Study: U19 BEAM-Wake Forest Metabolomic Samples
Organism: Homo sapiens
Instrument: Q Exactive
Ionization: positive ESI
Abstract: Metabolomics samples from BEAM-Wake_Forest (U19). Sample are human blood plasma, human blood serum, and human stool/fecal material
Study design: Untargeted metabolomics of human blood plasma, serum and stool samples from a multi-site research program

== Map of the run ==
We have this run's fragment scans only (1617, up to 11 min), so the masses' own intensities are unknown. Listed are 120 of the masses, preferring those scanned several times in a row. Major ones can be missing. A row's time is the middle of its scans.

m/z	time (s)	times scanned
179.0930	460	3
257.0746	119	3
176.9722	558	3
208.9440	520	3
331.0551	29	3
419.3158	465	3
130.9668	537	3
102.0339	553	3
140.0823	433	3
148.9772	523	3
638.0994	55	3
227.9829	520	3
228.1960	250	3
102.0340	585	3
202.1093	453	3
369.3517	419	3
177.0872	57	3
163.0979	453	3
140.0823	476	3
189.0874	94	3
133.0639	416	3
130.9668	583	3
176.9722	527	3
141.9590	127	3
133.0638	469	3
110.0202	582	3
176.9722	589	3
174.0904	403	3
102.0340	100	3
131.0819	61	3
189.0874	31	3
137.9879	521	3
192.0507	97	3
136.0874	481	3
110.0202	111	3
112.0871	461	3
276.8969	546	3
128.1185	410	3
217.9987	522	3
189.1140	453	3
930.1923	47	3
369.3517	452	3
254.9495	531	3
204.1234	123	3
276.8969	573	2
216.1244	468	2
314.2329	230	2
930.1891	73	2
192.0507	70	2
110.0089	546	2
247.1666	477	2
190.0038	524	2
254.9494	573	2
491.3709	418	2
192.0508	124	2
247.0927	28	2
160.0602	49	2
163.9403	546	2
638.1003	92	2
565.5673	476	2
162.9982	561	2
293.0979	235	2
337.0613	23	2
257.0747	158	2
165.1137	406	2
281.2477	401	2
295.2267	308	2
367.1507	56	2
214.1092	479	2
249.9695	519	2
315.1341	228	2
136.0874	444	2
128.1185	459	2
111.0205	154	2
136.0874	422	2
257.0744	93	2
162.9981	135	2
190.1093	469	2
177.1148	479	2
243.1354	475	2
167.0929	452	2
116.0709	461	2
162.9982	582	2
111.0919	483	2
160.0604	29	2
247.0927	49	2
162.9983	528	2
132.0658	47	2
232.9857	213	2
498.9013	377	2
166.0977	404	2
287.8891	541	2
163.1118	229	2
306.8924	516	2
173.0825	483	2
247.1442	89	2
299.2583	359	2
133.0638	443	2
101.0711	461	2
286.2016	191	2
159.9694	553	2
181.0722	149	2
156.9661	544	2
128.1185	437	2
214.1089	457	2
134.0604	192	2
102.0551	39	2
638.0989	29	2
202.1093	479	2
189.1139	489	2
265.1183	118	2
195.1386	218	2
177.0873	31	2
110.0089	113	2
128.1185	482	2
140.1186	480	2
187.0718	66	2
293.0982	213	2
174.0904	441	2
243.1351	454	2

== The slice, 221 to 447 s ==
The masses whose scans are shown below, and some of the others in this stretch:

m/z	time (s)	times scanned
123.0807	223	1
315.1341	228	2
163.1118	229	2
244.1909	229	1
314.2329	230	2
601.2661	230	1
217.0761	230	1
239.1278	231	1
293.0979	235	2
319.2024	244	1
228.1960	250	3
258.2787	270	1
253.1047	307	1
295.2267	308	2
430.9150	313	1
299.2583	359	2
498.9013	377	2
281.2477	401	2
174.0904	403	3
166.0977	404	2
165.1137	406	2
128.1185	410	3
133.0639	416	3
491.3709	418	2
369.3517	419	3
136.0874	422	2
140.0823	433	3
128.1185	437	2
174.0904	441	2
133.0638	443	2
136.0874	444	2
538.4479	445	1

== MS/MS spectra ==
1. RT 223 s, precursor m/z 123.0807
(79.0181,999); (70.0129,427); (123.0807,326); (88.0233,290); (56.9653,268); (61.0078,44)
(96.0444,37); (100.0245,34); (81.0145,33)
C8H11O+; most likely C8H10O as [M+H]+. No structure assigned. (p = 0.98).
Assigned peaks:
  123.0807 C8H11O+ precursor
  79.0181 C5H3O+ (loss of C3H8)

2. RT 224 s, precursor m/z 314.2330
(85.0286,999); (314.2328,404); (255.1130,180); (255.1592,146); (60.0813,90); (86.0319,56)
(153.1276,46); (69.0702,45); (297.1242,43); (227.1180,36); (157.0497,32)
Lipid: CAR 10:1 (C17H31NO4, [M+H]+).
Assigned peaks:
  314.2328 C17H32NO4+ precursor
  255.1592 C14H23O4+ (loss of C3H9N)
  153.1276 C10H17O+ (loss of C7H15NO3)
  85.0286 C4H5O2+
  69.0702 C5H9+
  60.0813 C3H10N+

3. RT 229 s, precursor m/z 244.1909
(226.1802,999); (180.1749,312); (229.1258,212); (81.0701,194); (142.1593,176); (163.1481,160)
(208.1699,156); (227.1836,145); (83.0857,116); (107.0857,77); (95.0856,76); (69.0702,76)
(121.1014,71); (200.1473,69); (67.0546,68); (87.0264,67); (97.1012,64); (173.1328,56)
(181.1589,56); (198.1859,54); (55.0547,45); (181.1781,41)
C13H26NO3+; most likely C13H25NO3 as [M+H]+. No structure assigned. (p = 0.96).
Assigned peaks:
  226.1802 C13H24NO2+ (loss of H2O)
  208.1699 C13H22NO+ (loss of 2 H2O)
  198.1859 C12H24NO+ (loss of CH2O2)
  181.1589 C12H21O+ (loss of CH5NO2)
  180.1749 C12H22N+ (loss of CH2O2 + H2O)
  173.1328 C13H17+
  163.1481 C12H19+
  142.1593 C9H20N+ (loss of C4H6O3)
  121.1014 C9H13+
  107.0857 C8H11+
  97.1012 C7H13+ (loss of C6H13NO3)
  95.0856 C7H11+ (loss of C6H15NO3)
  83.0857 C6H11+ (loss of C7H15NO3)
  81.0701 C6H9+ (loss of C7H17NO3)
  69.0702 C5H9+ (loss of C8H17NO3)
  67.0546 C5H7+ (loss of C8H19NO3)
  55.0547 C4H7+ (loss of C9H19NO3)
Structure candidates for C13H25NO3 [M+H]+, most likely first:
  13-amino-13-oxotridecanoic acid, NC(=O)CCCCCCCCCCCC(=O)O (in silico), p=21%
  something else, p=79%

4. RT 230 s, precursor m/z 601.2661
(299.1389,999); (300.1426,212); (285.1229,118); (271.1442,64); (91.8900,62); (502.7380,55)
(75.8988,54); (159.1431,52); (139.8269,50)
C33H37N4O7+; most likely C33H36N4O7 as [M+H]+. No structure assigned. (p = 0.93). Likely class: Tetrapyrroles and derivatives.
Assigned peaks:
  299.1389 C17H19N2O3+
  285.1229 C16H17N2O3+
  271.1442 C16H19N2O2+
Structure candidates for C33H36N4O7 [M+H]+, most likely first:
  C=CC1=C(C)C(=Cc2[nH]c(Cc3[nH]c(C=C4NC(=O)C(C)=C4C=C)c(C)c3CCC(=O)O)c(CCC(=O)O)c2C)[NH+]([O-])C1=O, p=5%
  C=CC1=C(C)C(=Cc2[nH]c(Cc3[nH]c(C4OC45NC(=O)C(C)=C5C=C)c(C)c3CCC(=O)O)c(CCC(=O)O)c2C)NC1=O, p=4%
  C=CC1=C(C)C(=Cc2[nH]c(Cc3[nH]c(C=C4NC(=O)C(C)=C4C4CO4)c(C)c3CCC(=O)O)c(CCC(=O)O)c2C)NC1=O (in silico), p=4%
  something else, p=87%

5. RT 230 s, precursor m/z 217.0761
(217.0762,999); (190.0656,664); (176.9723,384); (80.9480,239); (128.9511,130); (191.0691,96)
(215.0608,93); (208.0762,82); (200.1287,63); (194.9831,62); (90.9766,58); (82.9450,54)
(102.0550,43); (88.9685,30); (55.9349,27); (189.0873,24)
Neutral losses: HCN to 190.0656. Fragments with one fitting formula: 102.0550 C4H8NO2+.

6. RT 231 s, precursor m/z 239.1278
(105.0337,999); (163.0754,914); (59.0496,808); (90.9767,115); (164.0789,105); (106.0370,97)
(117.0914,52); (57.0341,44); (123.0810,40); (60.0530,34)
C13H19O4+; most likely C13H18O4 as [M+H]+. No structure assigned. (p = 0.98).
Assigned peaks:
  163.0754 C10H11O2+ (loss of C3H8O2)
  123.0810 C8H11O+ (loss of C5H8O3)
  117.0914 C6H13O2+ (loss of C7H6O2)
  105.0337 C7H5O+ (loss of C6H14O3)
  59.0496 C3H7O+ (loss of C10H12O3)
  57.0341 C3H5O+ (loss of C10H14O3)
Structure candidates for C13H18O4 [M+H]+, most likely first:
  1-(1-hydroxypropan-2-yloxy)propan-2-yl benzoate, CC(CO)OCC(C)OC(=O)c1ccccc1, p=5%
  3-(3-hydroxypropoxy)propyl benzoate, O=C(OCCCOCCCO)c1ccccc1, p=4%
  1-(2-hydroxypropoxy)propan-2-yl benzoate, CC(O)COCC(C)OC(=O)c1ccccc1, p=3%
  something else, p=88%

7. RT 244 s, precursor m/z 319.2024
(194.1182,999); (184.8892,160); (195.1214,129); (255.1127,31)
Tentative composition C18H27N2O3+. A better scan would help confirm this. (p = 0.73).
Assigned peaks:
  194.1182 C11H16NO2+ (loss of C7H11NO)
Structure candidates for C18H26N2O3 [M+H]+, most likely first:
  COc1cc2c(cc1OC)CN(C(=O)NC1CCCCC1)CC2, p=27%
  something else, p=73%

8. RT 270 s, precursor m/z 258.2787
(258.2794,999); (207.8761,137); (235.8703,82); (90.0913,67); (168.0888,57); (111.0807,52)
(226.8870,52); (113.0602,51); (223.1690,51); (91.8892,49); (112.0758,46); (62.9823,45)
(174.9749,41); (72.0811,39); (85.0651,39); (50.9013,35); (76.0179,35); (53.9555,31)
Fragments with one fitting formula: 90.0913 C4H12NO+, 72.0811 C4H10N+.

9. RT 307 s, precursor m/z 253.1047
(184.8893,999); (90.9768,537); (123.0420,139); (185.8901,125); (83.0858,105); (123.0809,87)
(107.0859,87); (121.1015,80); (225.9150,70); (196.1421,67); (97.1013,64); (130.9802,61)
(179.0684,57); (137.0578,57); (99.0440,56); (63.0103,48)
Tentative composition C11H18NaO5+. The call may need more than this one scan. Some main peaks are unassigned, so the spectrum may be mixed.

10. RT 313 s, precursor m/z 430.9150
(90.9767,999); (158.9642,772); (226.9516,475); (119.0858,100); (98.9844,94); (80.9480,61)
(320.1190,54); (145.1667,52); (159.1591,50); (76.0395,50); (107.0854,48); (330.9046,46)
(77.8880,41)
Likely salt cluster ion. (p = 0.84)

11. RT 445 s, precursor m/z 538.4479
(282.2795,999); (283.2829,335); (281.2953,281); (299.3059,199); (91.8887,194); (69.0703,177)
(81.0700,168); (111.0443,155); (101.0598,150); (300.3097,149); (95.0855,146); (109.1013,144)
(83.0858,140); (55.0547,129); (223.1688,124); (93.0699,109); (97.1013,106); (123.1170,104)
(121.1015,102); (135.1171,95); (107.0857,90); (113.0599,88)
Fragments with one fitting formula: 135.1171 C10H15+, 123.1170 C9H15+, 121.1015 C9H13+, 113.0599 C6H9O2+, 111.0443 C6H7O2+, 109.1013 C8H13+, 107.0857 C8H11+, 101.0598 C5H9O2+, 97.1013 C7H13+, 95.0855 C7H11+, 93.0699 C7H9+, 83.0858 C6H11+, 81.0700 C6H9+, 69.0703 C5H9+, 55.0547 C4H7+.

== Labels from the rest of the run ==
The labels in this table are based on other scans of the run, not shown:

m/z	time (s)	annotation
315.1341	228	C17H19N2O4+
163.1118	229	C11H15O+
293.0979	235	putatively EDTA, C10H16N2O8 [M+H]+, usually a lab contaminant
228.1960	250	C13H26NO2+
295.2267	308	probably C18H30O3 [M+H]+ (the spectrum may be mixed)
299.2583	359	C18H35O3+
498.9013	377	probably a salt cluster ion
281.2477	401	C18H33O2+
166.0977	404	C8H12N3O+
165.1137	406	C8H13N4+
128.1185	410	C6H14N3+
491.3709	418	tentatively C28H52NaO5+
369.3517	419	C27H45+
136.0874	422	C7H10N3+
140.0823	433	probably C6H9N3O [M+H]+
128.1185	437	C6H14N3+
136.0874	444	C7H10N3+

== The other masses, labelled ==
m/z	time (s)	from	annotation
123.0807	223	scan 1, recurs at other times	probably C8H10O [M+H]+ (perhaps background, or a peak's tail)
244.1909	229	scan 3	probably C13H25NO3 [M+H]+
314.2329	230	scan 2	CAR 10:1, C17H31NO4 [M+H]+
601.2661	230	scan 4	probably C33H36N4O7 [M+H]+
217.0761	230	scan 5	unknown
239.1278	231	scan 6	probably C13H18O4 [M+H]+
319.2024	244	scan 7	tentatively C18H27N2O3+
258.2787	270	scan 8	unknown
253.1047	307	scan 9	tentatively C11H18NaO5+ (the spectrum may be mixed)
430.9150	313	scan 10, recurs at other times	probably a salt cluster ion (perhaps background, or a peak's tail)
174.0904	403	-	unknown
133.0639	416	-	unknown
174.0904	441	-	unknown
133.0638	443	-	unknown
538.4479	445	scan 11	unknown